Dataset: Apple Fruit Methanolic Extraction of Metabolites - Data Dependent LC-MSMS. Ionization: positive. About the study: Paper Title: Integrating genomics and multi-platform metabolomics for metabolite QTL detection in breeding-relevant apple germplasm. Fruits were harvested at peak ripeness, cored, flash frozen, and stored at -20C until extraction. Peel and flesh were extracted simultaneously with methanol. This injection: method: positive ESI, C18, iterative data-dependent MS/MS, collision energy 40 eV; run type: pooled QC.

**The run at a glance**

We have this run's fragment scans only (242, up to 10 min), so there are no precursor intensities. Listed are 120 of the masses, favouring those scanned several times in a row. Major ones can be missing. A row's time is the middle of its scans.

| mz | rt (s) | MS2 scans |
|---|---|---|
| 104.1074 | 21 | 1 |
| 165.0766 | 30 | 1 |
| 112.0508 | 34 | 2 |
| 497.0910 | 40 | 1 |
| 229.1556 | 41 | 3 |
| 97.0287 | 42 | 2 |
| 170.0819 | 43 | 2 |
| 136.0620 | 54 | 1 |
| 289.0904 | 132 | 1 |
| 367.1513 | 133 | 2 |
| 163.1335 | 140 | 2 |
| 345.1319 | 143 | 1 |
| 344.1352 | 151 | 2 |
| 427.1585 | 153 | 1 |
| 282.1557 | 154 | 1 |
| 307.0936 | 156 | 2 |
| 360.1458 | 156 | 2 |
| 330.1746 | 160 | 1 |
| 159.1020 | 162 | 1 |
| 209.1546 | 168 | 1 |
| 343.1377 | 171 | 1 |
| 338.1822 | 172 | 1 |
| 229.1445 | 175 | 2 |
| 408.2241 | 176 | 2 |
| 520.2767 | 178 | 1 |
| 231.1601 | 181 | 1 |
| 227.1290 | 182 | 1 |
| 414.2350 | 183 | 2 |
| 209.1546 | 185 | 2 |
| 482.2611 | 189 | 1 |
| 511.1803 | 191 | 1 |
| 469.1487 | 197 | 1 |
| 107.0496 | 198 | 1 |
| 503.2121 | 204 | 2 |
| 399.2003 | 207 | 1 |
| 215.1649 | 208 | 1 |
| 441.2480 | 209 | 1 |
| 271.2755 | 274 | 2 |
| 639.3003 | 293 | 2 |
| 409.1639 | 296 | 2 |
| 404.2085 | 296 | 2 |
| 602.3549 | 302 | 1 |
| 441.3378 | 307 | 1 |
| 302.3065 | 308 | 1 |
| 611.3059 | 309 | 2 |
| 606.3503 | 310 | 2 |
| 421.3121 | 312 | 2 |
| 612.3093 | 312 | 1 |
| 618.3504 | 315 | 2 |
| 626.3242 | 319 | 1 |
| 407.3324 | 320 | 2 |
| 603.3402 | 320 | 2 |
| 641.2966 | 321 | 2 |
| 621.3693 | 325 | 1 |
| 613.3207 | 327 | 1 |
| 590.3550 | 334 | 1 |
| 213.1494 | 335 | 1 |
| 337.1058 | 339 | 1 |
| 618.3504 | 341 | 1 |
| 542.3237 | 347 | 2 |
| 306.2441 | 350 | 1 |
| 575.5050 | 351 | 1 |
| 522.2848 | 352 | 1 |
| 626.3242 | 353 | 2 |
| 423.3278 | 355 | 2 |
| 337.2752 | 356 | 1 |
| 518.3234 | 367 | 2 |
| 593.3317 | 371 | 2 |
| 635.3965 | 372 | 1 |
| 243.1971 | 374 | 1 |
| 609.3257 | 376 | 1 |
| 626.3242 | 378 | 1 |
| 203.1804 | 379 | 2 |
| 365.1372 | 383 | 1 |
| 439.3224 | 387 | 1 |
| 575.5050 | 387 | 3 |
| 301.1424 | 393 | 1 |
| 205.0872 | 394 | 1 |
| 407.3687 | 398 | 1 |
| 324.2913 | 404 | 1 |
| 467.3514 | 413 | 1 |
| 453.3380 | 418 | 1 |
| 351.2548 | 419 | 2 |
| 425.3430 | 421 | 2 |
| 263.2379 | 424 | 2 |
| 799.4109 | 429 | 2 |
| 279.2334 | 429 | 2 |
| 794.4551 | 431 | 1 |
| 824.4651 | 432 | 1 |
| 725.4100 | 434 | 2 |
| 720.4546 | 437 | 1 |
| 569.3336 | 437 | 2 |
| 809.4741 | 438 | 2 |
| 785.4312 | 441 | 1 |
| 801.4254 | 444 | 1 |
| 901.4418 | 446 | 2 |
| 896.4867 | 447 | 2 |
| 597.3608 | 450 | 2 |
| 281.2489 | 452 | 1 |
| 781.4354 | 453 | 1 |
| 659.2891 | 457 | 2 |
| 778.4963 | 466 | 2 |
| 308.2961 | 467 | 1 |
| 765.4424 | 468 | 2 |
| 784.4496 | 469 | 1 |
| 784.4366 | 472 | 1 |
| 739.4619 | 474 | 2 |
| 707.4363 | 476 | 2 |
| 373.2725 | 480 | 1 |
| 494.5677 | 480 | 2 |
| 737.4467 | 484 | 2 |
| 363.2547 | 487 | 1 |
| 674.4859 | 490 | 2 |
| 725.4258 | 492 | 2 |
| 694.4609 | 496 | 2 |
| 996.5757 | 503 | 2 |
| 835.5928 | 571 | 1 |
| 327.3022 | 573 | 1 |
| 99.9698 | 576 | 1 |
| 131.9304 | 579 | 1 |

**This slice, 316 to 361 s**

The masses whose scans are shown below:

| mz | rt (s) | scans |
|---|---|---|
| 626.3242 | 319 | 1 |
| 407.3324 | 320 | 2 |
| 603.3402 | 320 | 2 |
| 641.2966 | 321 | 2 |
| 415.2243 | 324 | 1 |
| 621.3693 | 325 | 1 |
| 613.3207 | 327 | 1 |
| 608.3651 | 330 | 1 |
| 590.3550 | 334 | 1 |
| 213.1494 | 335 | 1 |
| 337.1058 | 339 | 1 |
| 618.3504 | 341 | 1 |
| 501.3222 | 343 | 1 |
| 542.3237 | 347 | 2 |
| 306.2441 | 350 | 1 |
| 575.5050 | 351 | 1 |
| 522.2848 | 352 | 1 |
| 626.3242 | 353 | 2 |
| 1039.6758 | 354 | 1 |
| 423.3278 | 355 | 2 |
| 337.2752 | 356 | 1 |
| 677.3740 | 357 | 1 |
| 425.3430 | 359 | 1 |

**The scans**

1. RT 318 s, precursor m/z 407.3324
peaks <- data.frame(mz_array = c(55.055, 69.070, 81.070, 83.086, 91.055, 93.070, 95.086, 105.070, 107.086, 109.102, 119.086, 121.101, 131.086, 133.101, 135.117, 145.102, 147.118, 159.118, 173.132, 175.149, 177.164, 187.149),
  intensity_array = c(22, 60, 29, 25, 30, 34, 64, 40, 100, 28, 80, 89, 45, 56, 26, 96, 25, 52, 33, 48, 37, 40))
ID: Composition C29H43O+; not identified further. Estimated probability 0.94.
Peak assignments: 55.055 C4H7+; 69.070 C5H9+; 81.070 C6H9+; 83.086 C6H11+; 91.055 C7H7+; 93.070 C7H9+; 95.086 C7H11+; 105.070 C8H9+; 107.086 C8H11+; 109.102 C8H13+; 119.086 C9H11+; 121.101 C9H13+; 131.086 C10H11+; 133.101 C10H13+; 135.117 C10H15+; 145.102 C11H13+; 147.118 C11H15+; 159.118 C12H15+; 173.132 C13H17+; 175.149 C13H19+; 177.164 C13H21+; 187.149 C14H19+

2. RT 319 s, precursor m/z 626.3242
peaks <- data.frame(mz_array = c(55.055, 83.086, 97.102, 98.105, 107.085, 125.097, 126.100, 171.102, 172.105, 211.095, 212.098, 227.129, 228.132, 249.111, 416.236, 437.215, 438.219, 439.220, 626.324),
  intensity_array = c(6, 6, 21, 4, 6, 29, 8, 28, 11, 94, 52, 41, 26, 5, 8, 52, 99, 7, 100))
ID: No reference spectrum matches. No formula scored well. Small ions: 125.097 C8H13O+, 107.085 C8H11+, 97.102 C7H13+, 83.086 C6H11+, 55.055 C4H7+.

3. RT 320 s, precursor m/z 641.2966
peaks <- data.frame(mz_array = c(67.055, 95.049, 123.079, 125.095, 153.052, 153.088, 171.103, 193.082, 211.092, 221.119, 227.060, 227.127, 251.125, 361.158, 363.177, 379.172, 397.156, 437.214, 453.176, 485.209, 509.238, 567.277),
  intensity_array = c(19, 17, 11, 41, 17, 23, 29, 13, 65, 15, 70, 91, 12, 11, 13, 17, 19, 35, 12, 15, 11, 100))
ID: Best ion formula, uncertain: C30H50KO12+. This ion alone may not settle the call.

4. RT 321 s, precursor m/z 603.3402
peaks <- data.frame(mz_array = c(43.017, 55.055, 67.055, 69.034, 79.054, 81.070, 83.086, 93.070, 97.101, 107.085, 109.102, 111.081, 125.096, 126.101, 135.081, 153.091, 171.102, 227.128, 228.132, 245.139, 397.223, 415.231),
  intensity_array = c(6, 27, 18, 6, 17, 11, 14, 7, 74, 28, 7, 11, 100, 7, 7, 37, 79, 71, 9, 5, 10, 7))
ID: Best ion formula, uncertain: C30H51O12+.
Peak assignments: 43.017 C2H3O+; 55.055 C4H7+; 67.055 C5H7+; 69.034 C4H5O+; 79.054 C6H7+; 81.070 C6H9+; 83.086 C6H11+; 93.070 C7H9+; 97.101 C7H13+; 107.085 C8H11+; 109.102 C8H13+; 111.081 C7H11O+; 125.096 C8H13O+; 135.081 C9H11O+; 153.091 C9H13O2+; 171.102 C9H15O3+; 227.128 C12H19O4+; 245.139 C12H21O5+; 397.223 C21H33O7+

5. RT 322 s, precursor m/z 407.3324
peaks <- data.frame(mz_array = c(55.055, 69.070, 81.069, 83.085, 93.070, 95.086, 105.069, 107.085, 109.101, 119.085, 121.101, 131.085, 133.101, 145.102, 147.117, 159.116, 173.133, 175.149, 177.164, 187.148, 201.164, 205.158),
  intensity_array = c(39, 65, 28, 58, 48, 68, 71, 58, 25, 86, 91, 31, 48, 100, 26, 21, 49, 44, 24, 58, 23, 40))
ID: Composition C29H43O+; not identified further. Estimated probability 0.96.
Peak assignments: 55.055 C4H7+; 69.070 C5H9+; 83.085 C6H11+; 93.070 C7H9+; 95.086 C7H11+; 107.085 C8H11+; 109.101 C8H13+; 121.101 C9H13+; 131.085 C10H11+; 133.101 C10H13+; 145.102 C11H13+; 147.117 C11H15+; 159.116 C12H15+; 173.133 C13H17+; 175.149 C13H19+; 177.164 C13H21+; 187.148 C14H19+; 201.164 C15H21+; 205.158 C14H21O+

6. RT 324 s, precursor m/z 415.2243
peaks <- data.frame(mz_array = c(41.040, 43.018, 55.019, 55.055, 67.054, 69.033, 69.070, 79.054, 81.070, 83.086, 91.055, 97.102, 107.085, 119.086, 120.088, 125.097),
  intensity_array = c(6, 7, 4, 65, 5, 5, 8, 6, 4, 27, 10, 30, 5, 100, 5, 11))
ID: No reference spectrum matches. Ranked ion formulas (unconfirmed): C23H31N2O5+, score 0.43; C19H37NaO6P+, score 0.09. Small ions: 125.097 C8H13O+, 119.086 C9H11+, 97.102 C7H13+, 91.055 C7H7+, 83.086 C6H11+, 79.054 C6H7+, 69.070 C5H9+, 55.055 C4H7+, 43.018 C2H3O+.

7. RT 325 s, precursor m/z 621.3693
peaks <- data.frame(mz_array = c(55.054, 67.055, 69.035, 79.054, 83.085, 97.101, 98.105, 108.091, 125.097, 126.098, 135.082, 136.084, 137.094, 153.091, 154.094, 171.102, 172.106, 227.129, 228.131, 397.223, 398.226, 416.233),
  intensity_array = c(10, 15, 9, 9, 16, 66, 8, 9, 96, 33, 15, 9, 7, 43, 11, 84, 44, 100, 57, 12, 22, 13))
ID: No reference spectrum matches. No formula scored well. Small ions: 125.097 C8H13O+, 97.101 C7H13+, 83.085 C6H11+, 79.054 C6H7+, 67.055 C5H7+, 55.054 C4H7+.

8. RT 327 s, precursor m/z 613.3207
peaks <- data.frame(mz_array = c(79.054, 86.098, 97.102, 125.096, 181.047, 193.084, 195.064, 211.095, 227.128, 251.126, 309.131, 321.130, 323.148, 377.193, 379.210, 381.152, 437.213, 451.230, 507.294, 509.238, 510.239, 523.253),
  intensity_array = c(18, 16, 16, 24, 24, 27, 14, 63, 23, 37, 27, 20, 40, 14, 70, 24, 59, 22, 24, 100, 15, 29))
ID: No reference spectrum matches. No formula scored well. Small ions: 97.102 C7H13+, 86.098 C5H12N+, 79.054 C6H7+. Often a marker: 86.098 (leucine or isoleucine immonium); isomers are possible.

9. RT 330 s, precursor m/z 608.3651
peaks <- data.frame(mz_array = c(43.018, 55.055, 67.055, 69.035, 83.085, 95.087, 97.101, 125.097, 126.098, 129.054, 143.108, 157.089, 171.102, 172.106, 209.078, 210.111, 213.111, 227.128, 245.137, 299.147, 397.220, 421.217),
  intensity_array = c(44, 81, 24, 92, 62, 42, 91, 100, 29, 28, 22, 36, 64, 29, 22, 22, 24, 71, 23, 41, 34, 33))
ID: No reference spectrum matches. No formula scored well. Small ions: 125.097 C8H13O+, 97.101 C7H13+, 95.087 C7H11+, 83.085 C6H11+, 69.035 C4H5O+, 67.055 C5H7+, 55.055 C4H7+, 43.018 C2H3O+.

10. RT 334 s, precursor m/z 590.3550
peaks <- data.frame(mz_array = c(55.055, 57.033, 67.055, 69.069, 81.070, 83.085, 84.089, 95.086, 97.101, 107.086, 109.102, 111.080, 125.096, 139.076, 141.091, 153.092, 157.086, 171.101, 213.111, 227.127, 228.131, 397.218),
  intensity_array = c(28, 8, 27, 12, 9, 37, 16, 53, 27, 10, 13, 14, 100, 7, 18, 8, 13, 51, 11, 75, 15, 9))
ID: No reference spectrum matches. No formula scored well. Small ions: 157.086 C8H13O3+, 109.102 C8H13+, 107.086 C8H11+, 97.101 C7H13+, 95.086 C7H11+, 83.085 C6H11+, 81.070 C6H9+, 69.069 C5H9+, 67.055 C5H7+, 57.033 C3H5O+, 55.055 C4H7+.

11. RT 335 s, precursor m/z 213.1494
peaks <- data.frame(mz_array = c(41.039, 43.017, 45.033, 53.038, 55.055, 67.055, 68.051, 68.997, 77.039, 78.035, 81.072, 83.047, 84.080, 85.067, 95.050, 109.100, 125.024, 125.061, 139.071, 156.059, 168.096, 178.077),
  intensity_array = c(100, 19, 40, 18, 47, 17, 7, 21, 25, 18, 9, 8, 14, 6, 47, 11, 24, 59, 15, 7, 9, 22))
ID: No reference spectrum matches. No formula scored well. Small ions: 95.050 C6H7O+, 67.055 C5H7+, 55.055 C4H7+, 45.033 C2H5O+, 43.017 C2H3O+, 41.039 C3H5+.

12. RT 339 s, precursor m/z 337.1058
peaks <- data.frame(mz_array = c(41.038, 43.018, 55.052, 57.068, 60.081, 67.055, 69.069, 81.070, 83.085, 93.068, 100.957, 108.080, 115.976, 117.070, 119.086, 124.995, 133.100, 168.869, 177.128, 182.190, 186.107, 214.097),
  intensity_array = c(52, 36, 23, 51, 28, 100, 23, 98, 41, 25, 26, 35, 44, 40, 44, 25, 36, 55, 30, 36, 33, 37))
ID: Best ion formula, uncertain: C18H18NaO5+. The call may need more than this one scan.

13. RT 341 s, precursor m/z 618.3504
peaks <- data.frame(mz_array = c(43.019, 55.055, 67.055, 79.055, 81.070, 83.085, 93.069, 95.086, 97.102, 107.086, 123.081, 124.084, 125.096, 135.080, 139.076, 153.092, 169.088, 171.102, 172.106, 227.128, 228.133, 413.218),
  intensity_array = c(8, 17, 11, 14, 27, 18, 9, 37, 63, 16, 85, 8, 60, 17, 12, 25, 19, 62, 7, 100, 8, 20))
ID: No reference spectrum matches. Ranked ion formulas (unconfirmed): C30H52NO12+, score 0.22. Small ions: 153.092 C9H13O2+, 107.086 C8H11+, 97.102 C7H13+, 95.086 C7H11+, 93.069 C7H9+, 83.085 C6H11+, 81.070 C6H9+, 79.055 C6H7+, 67.055 C5H7+, 55.055 C4H7+.

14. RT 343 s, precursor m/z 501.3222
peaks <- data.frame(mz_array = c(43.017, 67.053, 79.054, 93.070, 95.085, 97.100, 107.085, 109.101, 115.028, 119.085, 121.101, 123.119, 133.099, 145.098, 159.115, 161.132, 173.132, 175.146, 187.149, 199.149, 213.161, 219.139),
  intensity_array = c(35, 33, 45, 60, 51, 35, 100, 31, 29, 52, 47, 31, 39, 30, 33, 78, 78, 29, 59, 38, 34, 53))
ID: Best ion formula, uncertain: C30H45O6+. Estimated probability 0.57.
Peak assignments: 43.017 C2H3O+; 67.053 C5H7+; 79.054 C6H7+; 93.070 C7H9+; 109.101 C8H13+; 119.085 C9H11+; 121.101 C9H13+; 161.132 C12H17+; 187.149 C14H19+; 199.149 C15H19+; 219.139 C14H19O2+

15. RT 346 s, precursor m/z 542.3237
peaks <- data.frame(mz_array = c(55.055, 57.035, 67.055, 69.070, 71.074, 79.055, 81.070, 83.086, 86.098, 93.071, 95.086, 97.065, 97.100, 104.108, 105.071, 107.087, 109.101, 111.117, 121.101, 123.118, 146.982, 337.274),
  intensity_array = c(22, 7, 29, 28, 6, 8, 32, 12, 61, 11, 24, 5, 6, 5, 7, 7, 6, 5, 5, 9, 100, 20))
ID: Probably LPC 18:2, C26H50NO7P, as [M+Na]+. Estimated probability 0.82.
Peak assignments: 55.055 C4H7+; 57.035 C3H5O+; 67.055 C5H7+; 69.070 C5H9+; 79.055 C6H7+; 81.070 C6H9+; 83.086 C6H11+; 93.071 C7H9+; 95.086 C7H11+; 97.065 C6H9O+; 107.087 C8H11+; 109.101 C8H13+; 111.117 C8H15+; 121.101 C9H13+; 123.118 C9H15+; 146.982 C2H5NaO4P+

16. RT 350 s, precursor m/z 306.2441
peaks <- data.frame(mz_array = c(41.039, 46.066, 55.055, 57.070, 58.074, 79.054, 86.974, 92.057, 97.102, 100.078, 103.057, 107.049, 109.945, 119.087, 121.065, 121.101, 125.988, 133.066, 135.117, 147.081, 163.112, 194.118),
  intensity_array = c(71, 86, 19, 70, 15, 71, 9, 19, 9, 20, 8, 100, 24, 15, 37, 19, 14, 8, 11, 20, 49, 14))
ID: Composition C19H32NO2+; not identified further. Estimated probability 1.00. Likely class: Benzene and substituted derivatives.
Peak assignments: 41.039 C3H5+; 46.066 C2H8N+; 55.055 C4H7+; 57.070 C4H9+; 79.054 C6H7+; 97.102 C7H13+; 107.049 C7H7O+; 121.065 C8H9O+; 121.101 C9H13+; 133.066 C9H9O+; 135.117 C10H15+; 147.081 C10H11O+; 163.112 C11H15O+; 194.118 C11H16NO2+

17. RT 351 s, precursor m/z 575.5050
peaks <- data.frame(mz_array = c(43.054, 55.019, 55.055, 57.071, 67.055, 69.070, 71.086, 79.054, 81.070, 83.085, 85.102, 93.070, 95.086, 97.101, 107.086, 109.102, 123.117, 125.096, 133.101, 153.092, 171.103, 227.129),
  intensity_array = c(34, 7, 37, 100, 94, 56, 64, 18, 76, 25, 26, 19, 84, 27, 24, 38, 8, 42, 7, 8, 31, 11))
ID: Ion C37H67O4+, likely [M+H-H2O]+ of C37H68O5; structure open. Estimated probability 0.90. Likely class: Glycerolipids.
Peak assignments: 43.054 C3H7+; 55.019 C3H3O+; 55.055 C4H7+; 57.071 C4H9+; 67.055 C5H7+; 69.070 C5H9+; 71.086 C5H11+; 79.054 C6H7+; 81.070 C6H9+; 83.085 C6H11+; 85.102 C6H13+; 93.070 C7H9+; 95.086 C7H11+; 97.101 C7H13+; 107.086 C8H11+; 109.102 C8H13+; 123.117 C9H15+; 125.096 C8H13O+; 133.101 C10H13+; 153.092 C9H13O2+; 227.129 C12H19O4+

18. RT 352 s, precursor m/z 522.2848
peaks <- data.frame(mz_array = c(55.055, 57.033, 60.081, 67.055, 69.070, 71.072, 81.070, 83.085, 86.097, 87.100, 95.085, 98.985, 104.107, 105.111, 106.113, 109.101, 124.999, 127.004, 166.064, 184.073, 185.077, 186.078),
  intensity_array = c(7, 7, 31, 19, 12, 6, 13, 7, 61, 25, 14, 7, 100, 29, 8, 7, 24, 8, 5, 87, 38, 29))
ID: Tentatively the lipid LPS 18:2 (C24H44NO9P, [M+H]+). Estimated probability 0.51.
Peak assignments: 55.055 C4H7+; 57.033 C3H5O+; 60.081 C3H10N+; 67.055 C5H7+; 69.070 C5H9+; 81.070 C6H9+; 83.085 C6H11+; 86.097 C5H12N+; 95.085 C7H11+; 98.985 H4O4P+; 104.107 C5H14NO+; 109.101 C8H13+; 124.999 C2H6O4P+; 184.073 C5H15NO4P+

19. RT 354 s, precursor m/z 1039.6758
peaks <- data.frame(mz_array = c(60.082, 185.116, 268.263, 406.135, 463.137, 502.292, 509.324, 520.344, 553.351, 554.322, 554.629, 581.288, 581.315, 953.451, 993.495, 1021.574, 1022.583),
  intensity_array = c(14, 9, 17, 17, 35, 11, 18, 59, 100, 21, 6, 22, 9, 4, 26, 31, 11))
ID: Best ion formula, uncertain: C52H101N2O14P2+. This ion alone may not settle the call. Some main peaks are unassigned, so the spectrum may be mixed.

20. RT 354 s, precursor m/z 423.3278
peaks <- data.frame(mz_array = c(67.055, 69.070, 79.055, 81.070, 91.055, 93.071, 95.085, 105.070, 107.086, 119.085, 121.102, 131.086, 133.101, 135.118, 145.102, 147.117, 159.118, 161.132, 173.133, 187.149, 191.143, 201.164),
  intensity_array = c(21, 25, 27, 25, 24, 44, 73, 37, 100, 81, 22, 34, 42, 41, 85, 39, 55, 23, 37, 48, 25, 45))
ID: Composition C29H43O2+; not identified further. Estimated probability 0.99.
Peak assignments: 67.055 C5H7+; 69.070 C5H9+; 79.055 C6H7+; 81.070 C6H9+; 91.055 C7H7+; 93.071 C7H9+; 95.085 C7H11+; 105.070 C8H9+; 107.086 C8H11+; 119.085 C9H11+; 121.102 C9H13+; 131.086 C10H11+; 133.101 C10H13+; 135.118 C10H15+; 145.102 C11H13+; 147.117 C11H15+; 159.118 C12H15+; 161.132 C12H17+; 173.133 C13H17+; 187.149 C14H19+; 191.143 C13H19O+; 201.164 C15H21+

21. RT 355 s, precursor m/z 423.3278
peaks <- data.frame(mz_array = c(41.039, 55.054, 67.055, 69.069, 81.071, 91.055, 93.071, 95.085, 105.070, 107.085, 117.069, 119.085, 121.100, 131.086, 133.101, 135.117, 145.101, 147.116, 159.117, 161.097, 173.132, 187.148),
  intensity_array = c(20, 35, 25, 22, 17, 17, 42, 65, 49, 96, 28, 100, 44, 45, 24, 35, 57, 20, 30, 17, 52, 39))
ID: Composition C29H43O2+; not identified further. Estimated probability 0.99.
Peak assignments: 41.039 C3H5+; 55.054 C4H7+; 67.055 C5H7+; 69.069 C5H9+; 81.071 C6H9+; 91.055 C7H7+; 93.071 C7H9+; 95.085 C7H11+; 105.070 C8H9+; 107.085 C8H11+; 117.069 C9H9+; 119.085 C9H11+; 131.086 C10H11+; 133.101 C10H13+; 135.117 C10H15+; 145.101 C11H13+; 147.116 C11H15+; 159.117 C12H15+; 161.097 C11H13O+; 187.148 C14H19+

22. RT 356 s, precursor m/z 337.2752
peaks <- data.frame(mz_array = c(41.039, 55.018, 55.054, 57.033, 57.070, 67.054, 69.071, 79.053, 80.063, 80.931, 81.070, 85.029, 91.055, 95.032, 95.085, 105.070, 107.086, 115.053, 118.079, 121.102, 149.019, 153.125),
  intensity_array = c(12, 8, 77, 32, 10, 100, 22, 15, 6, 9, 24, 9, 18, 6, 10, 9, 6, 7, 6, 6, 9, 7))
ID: Composition C21H37O3+; not identified further. Estimated probability 1.00.
Peak assignments: 41.039 C3H5+; 55.018 C3H3O+; 55.054 C4H7+; 57.033 C3H5O+; 57.070 C4H9+; 67.054 C5H7+; 69.071 C5H9+; 79.053 C6H7+; 81.070 C6H9+; 85.029 C4H5O2+; 91.055 C7H7+; 95.085 C7H11+; 105.070 C8H9+; 107.086 C8H11+; 121.102 C9H13+
Chance of each structure for C21H36O3 [M+H]+: oxiran-2-ylmethyl (9Z,12Z)-octadeca-9,12-dienoate, CCCCCC=CCC=CCCCCCCCC(=O)OCC1CO1 (0.08); 3-hexadec-15-enylidene-5-(hydroxymethyl)oxolan-2-one, C=CCCCCCCCCCCCCCC=C1CC(CO)OC1=O (0.06); something else (0.86)

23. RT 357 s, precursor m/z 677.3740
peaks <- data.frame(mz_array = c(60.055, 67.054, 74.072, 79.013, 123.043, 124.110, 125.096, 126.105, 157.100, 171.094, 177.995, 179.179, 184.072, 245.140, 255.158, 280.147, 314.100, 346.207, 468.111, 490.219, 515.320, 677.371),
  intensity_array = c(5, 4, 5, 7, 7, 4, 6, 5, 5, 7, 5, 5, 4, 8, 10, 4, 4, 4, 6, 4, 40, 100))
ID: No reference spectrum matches. No formula scored well. Mass differences fit C6H10O5 to 515.320. Small ions: 74.072 C2H8N3+, 67.054 C5H7+.

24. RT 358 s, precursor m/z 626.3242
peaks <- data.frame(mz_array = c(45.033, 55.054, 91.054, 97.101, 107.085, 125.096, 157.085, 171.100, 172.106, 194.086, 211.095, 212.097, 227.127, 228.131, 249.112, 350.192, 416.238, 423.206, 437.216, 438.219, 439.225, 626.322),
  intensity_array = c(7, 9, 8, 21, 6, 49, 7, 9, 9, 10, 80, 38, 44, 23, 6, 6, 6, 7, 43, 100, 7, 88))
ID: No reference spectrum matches. No formula scored well. Small ions: 97.101 C7H13+, 91.054 C7H7+, 55.054 C4H7+, 45.033 C2H5O+.

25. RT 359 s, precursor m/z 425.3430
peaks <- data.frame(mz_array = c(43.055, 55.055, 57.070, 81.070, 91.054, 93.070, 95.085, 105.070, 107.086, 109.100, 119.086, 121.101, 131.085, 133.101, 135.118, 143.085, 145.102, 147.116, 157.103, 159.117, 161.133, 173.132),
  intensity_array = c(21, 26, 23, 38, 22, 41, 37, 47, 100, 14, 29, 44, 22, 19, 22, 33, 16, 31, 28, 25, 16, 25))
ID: Best ion formula, uncertain: C29H45O2+. Estimated probability 0.78.
Peak assignments: 43.055 C3H7+; 55.055 C4H7+; 57.070 C4H9+; 81.070 C6H9+; 91.054 C7H7+; 93.070 C7H9+; 95.085 C7H11+; 105.070 C8H9+; 107.086 C8H11+; 109.100 C8H13+; 119.086 C9H11+; 121.101 C9H13+; 131.085 C10H11+; 133.101 C10H13+; 135.118 C10H15+; 143.085 C11H11+; 145.102 C11H13+; 147.116 C11H15+; 159.117 C12H15+; 161.133 C12H17+; 173.132 C13H17+

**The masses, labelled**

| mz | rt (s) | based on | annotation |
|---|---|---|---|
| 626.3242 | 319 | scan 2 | unassigned |
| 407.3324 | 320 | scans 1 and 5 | C29H43O+ |
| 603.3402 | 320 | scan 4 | tentatively C30H51O12+ |
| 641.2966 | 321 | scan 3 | tentatively C30H50KO12+ |
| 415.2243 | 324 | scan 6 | unassigned |
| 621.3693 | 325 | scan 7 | unassigned |
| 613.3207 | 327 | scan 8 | unassigned |
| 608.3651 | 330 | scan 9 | unassigned |
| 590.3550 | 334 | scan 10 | unassigned |
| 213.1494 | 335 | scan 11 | unassigned |
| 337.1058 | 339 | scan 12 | tentatively C18H18NaO5+ |
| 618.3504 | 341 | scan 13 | unassigned |
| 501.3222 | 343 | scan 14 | tentatively C30H45O6+ |
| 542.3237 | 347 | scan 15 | likely LPC 18:2, C26H50NO7P [M+Na]+ |
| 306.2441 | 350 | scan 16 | C19H32NO2+ |
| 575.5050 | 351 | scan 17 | probably C37H68O5 [M+H-H2O]+ |
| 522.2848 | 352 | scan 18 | tentatively LPS 18:2, C24H44NO9P [M+H]+ |
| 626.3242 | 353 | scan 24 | unassigned |
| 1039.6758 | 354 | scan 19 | tentatively C52H101N2O14P2+ (the spectrum may be mixed) |
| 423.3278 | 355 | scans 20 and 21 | C29H43O2+ |
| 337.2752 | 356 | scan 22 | C21H37O3+ |
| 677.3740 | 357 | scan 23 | unassigned |
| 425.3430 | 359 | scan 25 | tentatively C29H45O2+ |